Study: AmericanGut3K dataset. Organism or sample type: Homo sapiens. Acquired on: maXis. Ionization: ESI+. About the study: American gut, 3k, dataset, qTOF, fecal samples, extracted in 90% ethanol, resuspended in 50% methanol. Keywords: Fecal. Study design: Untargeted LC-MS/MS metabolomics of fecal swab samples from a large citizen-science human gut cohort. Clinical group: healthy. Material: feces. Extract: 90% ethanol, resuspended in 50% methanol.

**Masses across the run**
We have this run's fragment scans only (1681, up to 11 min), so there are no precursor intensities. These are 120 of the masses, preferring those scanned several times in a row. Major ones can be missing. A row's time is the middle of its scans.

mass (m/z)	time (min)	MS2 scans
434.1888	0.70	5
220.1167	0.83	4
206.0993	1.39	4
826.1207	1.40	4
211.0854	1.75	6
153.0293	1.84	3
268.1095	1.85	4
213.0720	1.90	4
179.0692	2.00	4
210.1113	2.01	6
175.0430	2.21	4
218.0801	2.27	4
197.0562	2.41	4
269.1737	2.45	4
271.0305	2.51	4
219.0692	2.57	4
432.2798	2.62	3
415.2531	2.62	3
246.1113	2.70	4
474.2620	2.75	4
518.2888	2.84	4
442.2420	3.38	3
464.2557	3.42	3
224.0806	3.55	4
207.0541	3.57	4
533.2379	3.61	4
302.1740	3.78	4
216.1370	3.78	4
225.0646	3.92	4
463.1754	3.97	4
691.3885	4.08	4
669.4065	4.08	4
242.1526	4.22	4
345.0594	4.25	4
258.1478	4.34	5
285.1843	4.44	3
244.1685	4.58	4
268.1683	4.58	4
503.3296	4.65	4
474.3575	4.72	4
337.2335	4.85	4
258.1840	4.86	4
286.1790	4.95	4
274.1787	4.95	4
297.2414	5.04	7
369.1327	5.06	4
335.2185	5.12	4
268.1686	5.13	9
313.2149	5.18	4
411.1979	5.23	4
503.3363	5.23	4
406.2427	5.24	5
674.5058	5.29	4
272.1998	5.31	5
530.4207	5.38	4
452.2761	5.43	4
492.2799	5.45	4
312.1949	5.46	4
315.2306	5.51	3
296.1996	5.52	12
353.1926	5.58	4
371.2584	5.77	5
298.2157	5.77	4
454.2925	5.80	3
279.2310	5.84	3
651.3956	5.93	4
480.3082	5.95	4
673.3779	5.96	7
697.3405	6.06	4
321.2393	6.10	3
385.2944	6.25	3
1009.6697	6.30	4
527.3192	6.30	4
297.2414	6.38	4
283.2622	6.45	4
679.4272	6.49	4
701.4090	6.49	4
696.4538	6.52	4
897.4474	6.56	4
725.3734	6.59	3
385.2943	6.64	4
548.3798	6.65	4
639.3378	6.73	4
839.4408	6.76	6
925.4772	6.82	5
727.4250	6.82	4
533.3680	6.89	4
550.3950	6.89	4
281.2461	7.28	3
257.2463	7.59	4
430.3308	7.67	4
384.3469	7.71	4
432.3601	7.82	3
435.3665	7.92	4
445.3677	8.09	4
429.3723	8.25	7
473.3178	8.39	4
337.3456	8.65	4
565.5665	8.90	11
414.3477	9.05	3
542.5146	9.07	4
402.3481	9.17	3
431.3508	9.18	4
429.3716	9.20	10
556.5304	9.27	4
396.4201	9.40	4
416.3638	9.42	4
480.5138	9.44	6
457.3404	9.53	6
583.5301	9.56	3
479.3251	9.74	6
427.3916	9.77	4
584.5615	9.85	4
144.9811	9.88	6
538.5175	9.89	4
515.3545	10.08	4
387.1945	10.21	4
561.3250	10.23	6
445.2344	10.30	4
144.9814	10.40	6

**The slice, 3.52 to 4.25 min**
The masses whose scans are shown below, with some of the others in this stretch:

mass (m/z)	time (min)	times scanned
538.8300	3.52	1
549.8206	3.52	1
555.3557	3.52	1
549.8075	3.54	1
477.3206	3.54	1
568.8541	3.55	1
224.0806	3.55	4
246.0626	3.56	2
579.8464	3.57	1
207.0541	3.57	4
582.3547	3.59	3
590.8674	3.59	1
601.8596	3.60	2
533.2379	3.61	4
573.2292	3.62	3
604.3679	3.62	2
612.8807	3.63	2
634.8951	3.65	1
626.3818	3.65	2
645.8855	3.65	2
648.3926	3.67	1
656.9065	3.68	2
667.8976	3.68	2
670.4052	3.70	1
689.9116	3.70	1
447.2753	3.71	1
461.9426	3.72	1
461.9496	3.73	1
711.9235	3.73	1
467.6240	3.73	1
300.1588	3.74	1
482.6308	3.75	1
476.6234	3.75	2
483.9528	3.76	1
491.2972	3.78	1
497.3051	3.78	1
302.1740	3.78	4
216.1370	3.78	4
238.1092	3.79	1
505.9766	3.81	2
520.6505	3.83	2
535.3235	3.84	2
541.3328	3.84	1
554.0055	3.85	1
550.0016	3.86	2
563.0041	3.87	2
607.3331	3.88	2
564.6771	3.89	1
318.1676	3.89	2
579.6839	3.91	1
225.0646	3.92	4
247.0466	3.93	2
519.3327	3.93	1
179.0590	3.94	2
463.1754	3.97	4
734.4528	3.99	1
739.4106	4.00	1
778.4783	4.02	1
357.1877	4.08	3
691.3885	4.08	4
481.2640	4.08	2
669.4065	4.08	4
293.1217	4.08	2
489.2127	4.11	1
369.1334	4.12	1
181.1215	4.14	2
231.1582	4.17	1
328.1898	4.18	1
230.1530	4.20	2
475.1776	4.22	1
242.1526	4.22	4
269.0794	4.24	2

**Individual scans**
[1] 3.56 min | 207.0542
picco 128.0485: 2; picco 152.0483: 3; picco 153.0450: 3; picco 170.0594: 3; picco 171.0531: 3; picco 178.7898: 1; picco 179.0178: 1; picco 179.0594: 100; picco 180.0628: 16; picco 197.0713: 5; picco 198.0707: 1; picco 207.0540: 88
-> The ion is C13H7N2O+. Estimated probability 1.00.
Peaks: 179.0594 C12H7N2+ (CO lost); 207.0540 C13H7N2O+ (precursor)

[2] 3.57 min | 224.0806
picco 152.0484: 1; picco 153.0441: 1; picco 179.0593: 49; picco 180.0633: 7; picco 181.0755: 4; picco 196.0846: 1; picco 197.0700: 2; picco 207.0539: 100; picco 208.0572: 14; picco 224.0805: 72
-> [M+H]+ of C13H9N3O. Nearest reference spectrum phenazine-1-carboxamide, NC(=O)c1cccc2nc3ccccc3nc12; the fit is partial, so an isomer is as likely. Belongs to Organoheterocyclic compounds / Diazanaphthalenes.
Peaks: 152.0484 C11H6N+ (C2H4N2O lost); 179.0593 C12H7N2+ (CH3NO lost); 197.0700 C12H9N2O+ (HCN lost); 207.0539 C13H7N2O+ (NH3 lost); 224.0805 C13H10N3O+ (precursor)

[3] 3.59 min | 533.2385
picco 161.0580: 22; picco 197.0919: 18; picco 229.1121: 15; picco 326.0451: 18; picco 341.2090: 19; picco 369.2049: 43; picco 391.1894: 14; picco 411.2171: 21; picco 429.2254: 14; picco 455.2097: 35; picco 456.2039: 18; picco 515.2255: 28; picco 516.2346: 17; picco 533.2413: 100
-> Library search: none. No confident formula. Precursor loses H2O to 515.2255.

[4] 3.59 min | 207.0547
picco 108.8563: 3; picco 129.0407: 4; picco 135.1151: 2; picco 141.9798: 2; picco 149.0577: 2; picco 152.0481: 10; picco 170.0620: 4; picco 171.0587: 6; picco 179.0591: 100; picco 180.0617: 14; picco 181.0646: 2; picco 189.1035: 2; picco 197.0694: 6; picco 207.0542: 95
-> Elutes with scan 2, and the two masses fit one molecule, C13H9N3O, as [M+H]+ there and [M+H-NH3]+ here. That would make the ion C13H7N2O+.
Peaks: 152.0481 C11H6N+ (C2HNO lost); 179.0591 C12H7N2+ (CO lost); 207.0542 C13H7N2O+ (precursor)

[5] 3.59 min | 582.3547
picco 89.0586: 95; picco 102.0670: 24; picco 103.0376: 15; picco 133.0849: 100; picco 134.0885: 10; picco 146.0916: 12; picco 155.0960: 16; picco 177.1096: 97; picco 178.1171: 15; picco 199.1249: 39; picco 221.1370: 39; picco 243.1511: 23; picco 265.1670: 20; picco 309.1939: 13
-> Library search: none. No confident formula. Low-mass fragments fit 103.0376 C4H7O3+, 89.0586 C4H9O2+. Possible markers: 89.0586 (polyethylene glycol unit).

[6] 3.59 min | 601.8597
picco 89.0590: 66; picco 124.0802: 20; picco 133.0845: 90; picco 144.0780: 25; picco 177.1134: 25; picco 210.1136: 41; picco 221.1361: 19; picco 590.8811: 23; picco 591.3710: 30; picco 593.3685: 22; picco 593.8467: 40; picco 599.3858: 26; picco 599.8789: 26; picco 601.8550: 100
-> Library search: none. No confident formula. Low-mass fragments fit 89.0590 C4H9O2+. Possible markers: 89.0590 (polyethylene glycol unit).

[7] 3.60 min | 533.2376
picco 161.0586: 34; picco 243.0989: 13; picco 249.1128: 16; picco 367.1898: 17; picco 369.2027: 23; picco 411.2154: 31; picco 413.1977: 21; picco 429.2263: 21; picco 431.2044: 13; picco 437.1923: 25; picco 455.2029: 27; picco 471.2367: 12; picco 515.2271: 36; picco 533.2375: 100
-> Ion formula probably C28H37O10+. Estimated probability 0.56.
Peaks: 161.0586 C10H9O2+; 243.0989 C15H15O3+; 367.1898 C23H27O4+ (C5H10O6 lost); 369.2027 C23H29O4+ (C5H8O6 lost); 411.2154 C25H31O5+ (C3H6O5 lost); 429.2263 C25H33O6+ (C3H4O4 lost); 431.2044 C24H31O7+ (C4H6O3 lost); 437.1923 C26H29O6+; 455.2029 C26H31O7+ (C2H6O3 lost); 471.2367 C27H35O7+ (CH2O3 lost); 533.2375 C28H37O10+ (precursor)

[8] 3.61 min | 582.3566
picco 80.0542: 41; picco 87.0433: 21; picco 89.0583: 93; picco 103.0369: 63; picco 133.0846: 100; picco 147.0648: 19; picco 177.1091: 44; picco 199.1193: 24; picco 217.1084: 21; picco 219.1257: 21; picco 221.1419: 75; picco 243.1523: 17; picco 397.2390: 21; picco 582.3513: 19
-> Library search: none. No confident formula. Low-mass fragments fit 89.0583 C4H9O2+, 87.0433 C4H7O2+. Possible markers: 89.0583 (polyethylene glycol unit).

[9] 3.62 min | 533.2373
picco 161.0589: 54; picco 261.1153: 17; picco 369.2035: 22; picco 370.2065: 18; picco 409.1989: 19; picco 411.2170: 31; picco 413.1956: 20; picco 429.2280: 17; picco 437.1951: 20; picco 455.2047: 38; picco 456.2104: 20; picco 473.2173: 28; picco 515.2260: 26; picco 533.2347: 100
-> Ion formula probably C29H33N4O6+. Estimated probability 0.77.
Peaks: 161.0589 C10H9O2+; 413.1956 C25H25N4O2+ (C4H8O4 lost); 429.2280 C28H31NO3+•; 455.2047 C27H27N4O3+ (C2H6O3 lost); 456.2104 C24H30N3O6+ (C5H3N lost); 515.2260 C29H31N4O5+ (H2O lost); 533.2347 C29H33N4O6+ (precursor)

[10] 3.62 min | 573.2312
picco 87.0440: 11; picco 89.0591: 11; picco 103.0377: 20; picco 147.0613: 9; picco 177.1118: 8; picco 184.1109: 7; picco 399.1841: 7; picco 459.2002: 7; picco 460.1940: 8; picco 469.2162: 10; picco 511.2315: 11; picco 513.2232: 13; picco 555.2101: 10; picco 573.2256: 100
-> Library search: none. No confident formula. Low-mass fragments fit 103.0377 C4H7O3+, 89.0591 C4H9O2+, 87.0440 C4H7O2+. Possible markers: 89.0591 (polyethylene glycol unit).

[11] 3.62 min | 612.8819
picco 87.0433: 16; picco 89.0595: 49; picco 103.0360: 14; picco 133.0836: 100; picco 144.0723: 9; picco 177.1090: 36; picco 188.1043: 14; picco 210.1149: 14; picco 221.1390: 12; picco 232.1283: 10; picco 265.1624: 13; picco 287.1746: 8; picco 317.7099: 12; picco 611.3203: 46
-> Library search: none. No confident formula. Low-mass fragments fit 89.0595 C4H9O2+, 87.0433 C4H7O2+. Possible markers: 89.0595 (polyethylene glycol unit).

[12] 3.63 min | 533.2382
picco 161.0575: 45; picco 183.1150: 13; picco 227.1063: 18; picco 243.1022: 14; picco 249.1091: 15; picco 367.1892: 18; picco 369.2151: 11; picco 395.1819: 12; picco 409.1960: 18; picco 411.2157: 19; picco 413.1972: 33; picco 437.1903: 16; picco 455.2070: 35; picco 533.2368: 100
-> Ion formula probably C28H37O10+. This scan alone may not settle the call.

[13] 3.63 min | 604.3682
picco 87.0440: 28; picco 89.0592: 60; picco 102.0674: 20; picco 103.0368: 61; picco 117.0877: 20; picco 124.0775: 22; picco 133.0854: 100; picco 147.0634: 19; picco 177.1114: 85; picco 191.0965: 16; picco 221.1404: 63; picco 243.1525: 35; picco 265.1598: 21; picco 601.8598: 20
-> Ion formula probably C30H54NO11+. This scan alone may not settle the call. Estimated probability 0.89.
Peaks: 87.0440 C4H7O2+; 89.0592 C4H9O2+; 133.0854 C6H13O3+; 147.0634 C6H11O4+; 177.1114 C8H17O4+; 221.1404 C13H19NO2+•

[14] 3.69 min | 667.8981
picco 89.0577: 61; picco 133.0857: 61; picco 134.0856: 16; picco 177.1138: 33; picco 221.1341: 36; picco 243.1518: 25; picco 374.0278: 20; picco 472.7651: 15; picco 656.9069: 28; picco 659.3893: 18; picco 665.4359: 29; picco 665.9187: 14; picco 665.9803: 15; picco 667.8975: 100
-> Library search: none. No confident formula. Low-mass fragments fit 133.0857 C6H13O3+. Possible markers: 133.0857 (polyethylene glycol unit).

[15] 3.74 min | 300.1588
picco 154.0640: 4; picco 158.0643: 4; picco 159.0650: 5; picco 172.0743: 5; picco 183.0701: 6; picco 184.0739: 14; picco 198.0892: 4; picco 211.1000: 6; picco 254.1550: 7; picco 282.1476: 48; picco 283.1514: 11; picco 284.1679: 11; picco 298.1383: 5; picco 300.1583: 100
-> The ion is C18H22NO3+. Estimated probability 0.92.
Peaks: 154.0640 C11H8N+ (C7H14O3 lost); 172.0743 C11H10NO+ (C7H12O2 lost); 198.0892 C13H12NO+ (C5H10O2 lost); 282.1476 C18H20NO2+ (H2O lost); 300.1583 C18H22NO3+ (precursor)

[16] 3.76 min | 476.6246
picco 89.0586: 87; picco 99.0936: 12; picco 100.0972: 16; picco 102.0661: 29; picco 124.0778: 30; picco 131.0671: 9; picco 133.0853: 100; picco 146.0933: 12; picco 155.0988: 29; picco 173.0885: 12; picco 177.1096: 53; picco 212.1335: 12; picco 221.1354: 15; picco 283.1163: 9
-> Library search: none. No confident formula. Low-mass fragments fit 133.0853 C6H13O3+, 89.0586 C4H9O2+. Possible markers: 133.0853 (polyethylene glycol unit), 89.0586 (polyethylene glycol unit).

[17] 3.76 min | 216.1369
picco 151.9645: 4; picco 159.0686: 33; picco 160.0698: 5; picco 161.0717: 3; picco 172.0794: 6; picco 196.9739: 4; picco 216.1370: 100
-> The ion is C14H18NO+. This scan alone may not settle the call.

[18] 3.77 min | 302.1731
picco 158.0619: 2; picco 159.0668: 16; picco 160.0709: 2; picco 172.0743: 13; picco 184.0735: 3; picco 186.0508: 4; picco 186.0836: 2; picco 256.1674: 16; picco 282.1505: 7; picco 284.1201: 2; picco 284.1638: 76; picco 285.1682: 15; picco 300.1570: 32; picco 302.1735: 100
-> Likely formula C18H23NO3 ([M+H]+, ion C18H24NO3+). Estimated probability 0.98. Likely class: Quinolines and derivatives.
Peaks: 159.0668 C10H9NO+•; 172.0743 C11H10NO+ (C7H14O2 lost); 256.1674 C17H22NO+ (CH2O2 lost); 284.1638 C18H22NO2+ (H2O lost); 302.1735 C18H24NO3+ (precursor)

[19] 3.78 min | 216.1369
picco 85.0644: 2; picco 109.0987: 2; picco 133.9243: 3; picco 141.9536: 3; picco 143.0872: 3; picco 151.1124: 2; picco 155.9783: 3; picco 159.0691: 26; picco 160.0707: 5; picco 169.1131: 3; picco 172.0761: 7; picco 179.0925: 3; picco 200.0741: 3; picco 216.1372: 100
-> Ion formula probably C14H18NO+.

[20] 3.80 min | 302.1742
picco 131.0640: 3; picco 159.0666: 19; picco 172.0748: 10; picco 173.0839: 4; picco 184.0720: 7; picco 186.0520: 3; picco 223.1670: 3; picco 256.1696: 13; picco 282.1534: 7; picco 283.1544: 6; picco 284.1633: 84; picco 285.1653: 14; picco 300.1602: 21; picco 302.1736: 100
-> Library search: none. Ranked ion formulas (unconfirmed): C18H24NO3+, score 0.96. Top candidate: [M+H]+ of C18H23NO3. Assuming C18H24NO3+: assigned product ions: 284.1633 C18H22NO2+, 172.0748 C11H10NO+. Precursor loses H2O to 284.1633, CH2O2 to 256.1696.

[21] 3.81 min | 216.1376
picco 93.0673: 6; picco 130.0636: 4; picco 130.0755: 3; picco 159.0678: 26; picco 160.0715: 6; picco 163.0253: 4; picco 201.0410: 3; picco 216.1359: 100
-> Tentatively Pseudane V, CCCCCc1cc(=O)c2ccccc2[nH]1 (C14H17NO, [M+H]+). Estimated probability 0.51.
Possible structures for C14H17NO [M+H]+ (probability): Pseudane V, CCCCCc1cc(=O)c2ccccc2[nH]1 51%; 2-isopentylquinoline-4-one, CC(C)CCc1cc(=O)c2ccccc2[nH]1 8%; none of these 41%
Peaks: 130.0636 C9H8N+ (C5H10O lost); 159.0678 C10H9NO+•; 216.1359 C14H18NO+ (precursor)

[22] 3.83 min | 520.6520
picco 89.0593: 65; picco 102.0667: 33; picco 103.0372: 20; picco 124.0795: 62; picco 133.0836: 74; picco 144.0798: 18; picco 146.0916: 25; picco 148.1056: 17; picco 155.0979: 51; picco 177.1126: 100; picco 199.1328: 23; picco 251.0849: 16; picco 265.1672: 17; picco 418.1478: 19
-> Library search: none. No confident formula. Low-mass fragments fit 144.0798 C10H10N+, 89.0593 C4H9O2+. Possible markers: 89.0593 (polyethylene glycol unit).

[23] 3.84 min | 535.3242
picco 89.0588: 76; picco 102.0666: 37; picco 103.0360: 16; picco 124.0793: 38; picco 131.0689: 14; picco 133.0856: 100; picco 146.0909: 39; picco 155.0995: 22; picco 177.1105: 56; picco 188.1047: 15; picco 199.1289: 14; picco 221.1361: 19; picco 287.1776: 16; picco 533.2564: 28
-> Ion formula probably C30H47O8+. This scan alone may not settle the call. Estimated probability 0.79.
Peaks: 131.0689 C6H11O3+; 287.1776 C22H23+

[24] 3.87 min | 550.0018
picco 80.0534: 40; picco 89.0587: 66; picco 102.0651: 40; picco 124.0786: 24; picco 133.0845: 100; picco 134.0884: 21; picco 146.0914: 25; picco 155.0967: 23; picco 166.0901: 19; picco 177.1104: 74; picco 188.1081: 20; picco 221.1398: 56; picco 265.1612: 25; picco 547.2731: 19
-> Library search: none. No confident formula. Low-mass fragments fit 146.0914 C5H12N3O2+, 102.0651 C3H8N3O+, 89.0587 C4H9O2+. Possible markers: 89.0587 (polyethylene glycol unit).

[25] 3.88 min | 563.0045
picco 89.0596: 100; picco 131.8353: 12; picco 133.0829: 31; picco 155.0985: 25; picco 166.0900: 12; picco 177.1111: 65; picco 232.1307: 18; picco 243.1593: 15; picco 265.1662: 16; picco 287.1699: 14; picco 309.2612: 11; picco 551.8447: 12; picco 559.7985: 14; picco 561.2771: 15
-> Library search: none. No confident formula. Low-mass fragments fit 89.0596 C4H9O2+. Possible markers: 89.0596 (polyethylene glycol unit).

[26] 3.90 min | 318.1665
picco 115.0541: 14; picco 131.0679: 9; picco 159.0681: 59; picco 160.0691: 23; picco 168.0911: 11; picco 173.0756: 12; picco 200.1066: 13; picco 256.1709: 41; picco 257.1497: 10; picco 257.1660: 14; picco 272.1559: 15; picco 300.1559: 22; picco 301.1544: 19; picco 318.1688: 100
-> The ion is C18H24NO4+. This scan alone may not settle the call.

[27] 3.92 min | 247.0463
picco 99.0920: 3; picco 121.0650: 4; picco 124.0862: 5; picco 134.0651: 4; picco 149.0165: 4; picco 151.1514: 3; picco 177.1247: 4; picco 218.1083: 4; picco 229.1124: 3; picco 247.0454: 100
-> The ion is C13H8N2NaO2+. This ion alone may not settle the call.

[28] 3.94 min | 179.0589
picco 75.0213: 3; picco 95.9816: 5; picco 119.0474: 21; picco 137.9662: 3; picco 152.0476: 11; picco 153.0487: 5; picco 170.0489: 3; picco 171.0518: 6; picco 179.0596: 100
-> The ion is C12H7N2+. May be an in-source fragment.

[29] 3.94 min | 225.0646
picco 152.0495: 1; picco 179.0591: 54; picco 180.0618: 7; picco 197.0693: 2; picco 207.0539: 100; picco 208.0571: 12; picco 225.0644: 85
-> The ion is C13H9N2O2+. Estimated probability 1.00. Likely class: Diazanaphthalenes.
Peaks: 179.0591 C12H7N2+ (CH2O2 lost); 207.0539 C13H7N2O+ (H2O lost); 225.0644 C13H9N2O2+ (precursor)

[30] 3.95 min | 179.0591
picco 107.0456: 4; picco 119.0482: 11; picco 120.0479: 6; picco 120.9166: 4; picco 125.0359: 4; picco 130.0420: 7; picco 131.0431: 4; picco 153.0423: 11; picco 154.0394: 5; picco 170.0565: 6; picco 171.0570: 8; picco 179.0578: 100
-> The ion is C12H7N2+. May be an in-source fragment.

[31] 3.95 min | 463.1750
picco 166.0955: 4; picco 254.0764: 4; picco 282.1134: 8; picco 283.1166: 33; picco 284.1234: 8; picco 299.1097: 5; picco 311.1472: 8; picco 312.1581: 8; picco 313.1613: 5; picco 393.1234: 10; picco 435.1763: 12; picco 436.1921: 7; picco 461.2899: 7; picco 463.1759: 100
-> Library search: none. No confident formula. Low-mass fragments fit 166.0955 C8H12N3O+.

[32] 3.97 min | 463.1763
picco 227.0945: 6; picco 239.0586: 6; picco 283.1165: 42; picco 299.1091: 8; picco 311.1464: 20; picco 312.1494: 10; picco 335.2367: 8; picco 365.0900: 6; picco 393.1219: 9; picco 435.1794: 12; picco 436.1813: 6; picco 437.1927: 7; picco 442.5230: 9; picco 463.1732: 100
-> Ion formula probably C20H27N6O5S+. This scan alone may not settle the call. Estimated probability 0.69.
Possible structures for C20H26N6O5S [M+H]+ (probability): CCCc1nc(C)c2c(=O)[nH]c(-c3cc(S(=O)(=O)NCCNC=O)ccc3OCC)nn12 (in silico) 13%; none of these 87%
Peaks: 365.0900 C15H17N4O5S+ (C5H10N2 lost); 393.1219 C17H21N4O5S+ (C3H6N2 lost); 435.1794 C19H27N6O4S+ (CO lost); 463.1732 C20H27N6O5S+ (precursor)

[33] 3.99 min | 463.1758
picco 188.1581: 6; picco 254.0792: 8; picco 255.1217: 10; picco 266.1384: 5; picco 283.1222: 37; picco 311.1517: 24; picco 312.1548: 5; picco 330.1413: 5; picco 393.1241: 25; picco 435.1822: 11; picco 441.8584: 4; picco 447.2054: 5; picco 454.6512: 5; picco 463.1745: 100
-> Ion formula probably C20H27N6O5S+. This scan alone may not settle the call. Estimated probability 0.72.
Possible structures for C20H26N6O5S [M+H]+ (probability): CCCc1nc(C)c2c(=O)[nH]c(-c3cc(S(=O)(=O)NCCNC=O)ccc3OCC)nn12 (in silico) 13%; none of these 87%
Peaks: 266.1384 C15H16N5+ (C5H11NO5S lost); 283.1222 C14H21NO3S+•; 311.1517 C14H23N4O2S+ (C6H4N2O3 lost); 393.1241 C20H19N5O2S+•; 463.1745 C20H27N6O5S+ (precursor)

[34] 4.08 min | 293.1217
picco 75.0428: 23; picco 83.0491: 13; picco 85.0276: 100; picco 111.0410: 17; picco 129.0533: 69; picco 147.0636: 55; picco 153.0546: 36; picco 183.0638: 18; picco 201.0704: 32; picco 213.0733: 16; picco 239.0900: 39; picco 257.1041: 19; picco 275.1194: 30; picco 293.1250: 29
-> The ion is C12H21O8+. Estimated probability 1.00.
Peaks: 75.0428 C3H7O2+; 83.0491 C5H7O+; 85.0276 C4H5O2+; 129.0533 C6H9O3+ (C6H12O5 lost); 147.0636 C6H11O4+ (C6H10O4 lost); 183.0638 C9H11O4+; 213.0733 C10H13O5+; 239.0900 C12H15O5+ (3 H2O lost)

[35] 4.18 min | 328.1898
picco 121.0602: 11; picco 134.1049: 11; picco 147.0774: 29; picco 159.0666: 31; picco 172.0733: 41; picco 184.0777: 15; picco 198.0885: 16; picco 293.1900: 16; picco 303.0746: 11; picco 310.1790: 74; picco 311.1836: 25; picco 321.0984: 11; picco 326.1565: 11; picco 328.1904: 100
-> Ion formula probably C20H26NO3+.

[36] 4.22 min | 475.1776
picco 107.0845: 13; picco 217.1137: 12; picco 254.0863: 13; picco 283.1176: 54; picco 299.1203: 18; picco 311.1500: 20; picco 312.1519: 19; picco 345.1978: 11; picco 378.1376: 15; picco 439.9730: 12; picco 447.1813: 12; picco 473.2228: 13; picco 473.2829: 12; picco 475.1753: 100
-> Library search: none. No confident formula. Precursor loses CO to 447.1813. Low-mass fragments fit 107.0845 C8H11+.

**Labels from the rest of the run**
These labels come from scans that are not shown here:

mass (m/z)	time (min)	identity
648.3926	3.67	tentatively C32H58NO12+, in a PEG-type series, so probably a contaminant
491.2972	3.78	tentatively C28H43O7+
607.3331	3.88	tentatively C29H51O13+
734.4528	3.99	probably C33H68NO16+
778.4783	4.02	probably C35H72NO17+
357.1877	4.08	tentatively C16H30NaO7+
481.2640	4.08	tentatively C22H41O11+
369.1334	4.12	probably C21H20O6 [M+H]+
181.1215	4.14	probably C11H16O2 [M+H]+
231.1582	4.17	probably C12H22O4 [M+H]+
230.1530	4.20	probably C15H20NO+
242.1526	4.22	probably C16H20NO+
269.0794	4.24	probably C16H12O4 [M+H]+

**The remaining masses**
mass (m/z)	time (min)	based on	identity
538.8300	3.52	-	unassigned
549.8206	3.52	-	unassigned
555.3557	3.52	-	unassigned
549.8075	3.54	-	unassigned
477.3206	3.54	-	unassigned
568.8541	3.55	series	likely a PEG-type polymer or detergent, one of a series 44.026 Da apart in neutral mass
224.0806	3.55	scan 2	tentatively phenazine-1-carboxamide or an isomer, C13H9N3O [M+H]+
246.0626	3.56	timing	probably [M+Na]+ of the molecule that gives 224.0806 (tentatively phenazine-1-carboxamide or an isomer)
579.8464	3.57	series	likely a PEG-type polymer or detergent, one of a series 44.026 Da apart in neutral mass
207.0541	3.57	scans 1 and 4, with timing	probably [M+H-NH3]+ of the molecule that gives 224.0806 (tentatively phenazine-1-carboxamide or an isomer)
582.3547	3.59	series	likely a PEG-type polymer or detergent, one of a series 44.026 Da apart in neutral mass
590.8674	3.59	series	likely a PEG-type polymer or detergent, one of a series 44.026 Da apart in neutral mass
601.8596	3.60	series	likely a PEG-type polymer or detergent, one of a series 44.026 Da apart in neutral mass
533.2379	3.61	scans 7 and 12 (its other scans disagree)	tentatively C28H37O10+
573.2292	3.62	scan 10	unassigned
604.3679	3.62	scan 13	tentatively C30H54NO11+, in a PEG-type series, so probably a contaminant
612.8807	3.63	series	likely a PEG-type polymer or detergent, one of a series 44.026 Da apart in neutral mass
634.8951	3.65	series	likely a PEG-type polymer or detergent, one of a series 44.026 Da apart in neutral mass
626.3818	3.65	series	likely a PEG-type polymer or detergent, one of a series 44.026 Da apart in neutral mass
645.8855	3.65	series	likely a PEG-type polymer or detergent, one of a series 44.026 Da apart in neutral mass
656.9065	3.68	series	likely a PEG-type polymer or detergent, one of a series 44.026 Da apart in neutral mass
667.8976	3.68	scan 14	unassigned
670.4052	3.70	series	likely a PEG-type polymer or detergent, one of a series 44.026 Da apart in neutral mass
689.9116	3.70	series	likely a PEG-type polymer or detergent, one of a series 44.026 Da apart in neutral mass
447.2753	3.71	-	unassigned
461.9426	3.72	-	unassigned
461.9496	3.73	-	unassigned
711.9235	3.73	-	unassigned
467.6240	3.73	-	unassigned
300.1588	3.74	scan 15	C18H22NO3+
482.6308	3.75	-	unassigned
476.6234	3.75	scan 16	unassigned
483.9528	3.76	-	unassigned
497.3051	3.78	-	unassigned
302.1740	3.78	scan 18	probably C18H23NO3 [M+H]+
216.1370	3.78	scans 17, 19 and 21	tentatively Pseudane V, C14H17NO [M+H]+
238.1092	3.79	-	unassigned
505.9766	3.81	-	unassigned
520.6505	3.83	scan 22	unassigned
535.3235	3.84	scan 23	tentatively C30H47O8+
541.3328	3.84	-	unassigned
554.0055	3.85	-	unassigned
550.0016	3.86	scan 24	unassigned
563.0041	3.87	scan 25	unassigned
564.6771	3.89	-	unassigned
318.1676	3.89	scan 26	probably C18H24NO4+
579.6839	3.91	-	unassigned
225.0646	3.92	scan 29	C13H9N2O2+
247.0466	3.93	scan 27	probably C13H8N2NaO2+
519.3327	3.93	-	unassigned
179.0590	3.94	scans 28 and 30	probably C12H7N2+
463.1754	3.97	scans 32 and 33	tentatively C20H27N6O5S+
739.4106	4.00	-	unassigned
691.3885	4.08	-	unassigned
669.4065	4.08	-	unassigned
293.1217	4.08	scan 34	C12H21O8+
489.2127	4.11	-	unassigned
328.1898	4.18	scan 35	tentatively C20H26NO3+
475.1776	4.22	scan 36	unassigned

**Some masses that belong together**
- At 3.55 min, 3 masses probably come from one molecule, tentatively phenazine-1-carboxamide or an isomer (C13H9N3O): 224.0806 [M+H]+, 246.0626 [M+Na]+ and 207.0541 [M+H-NH3]+.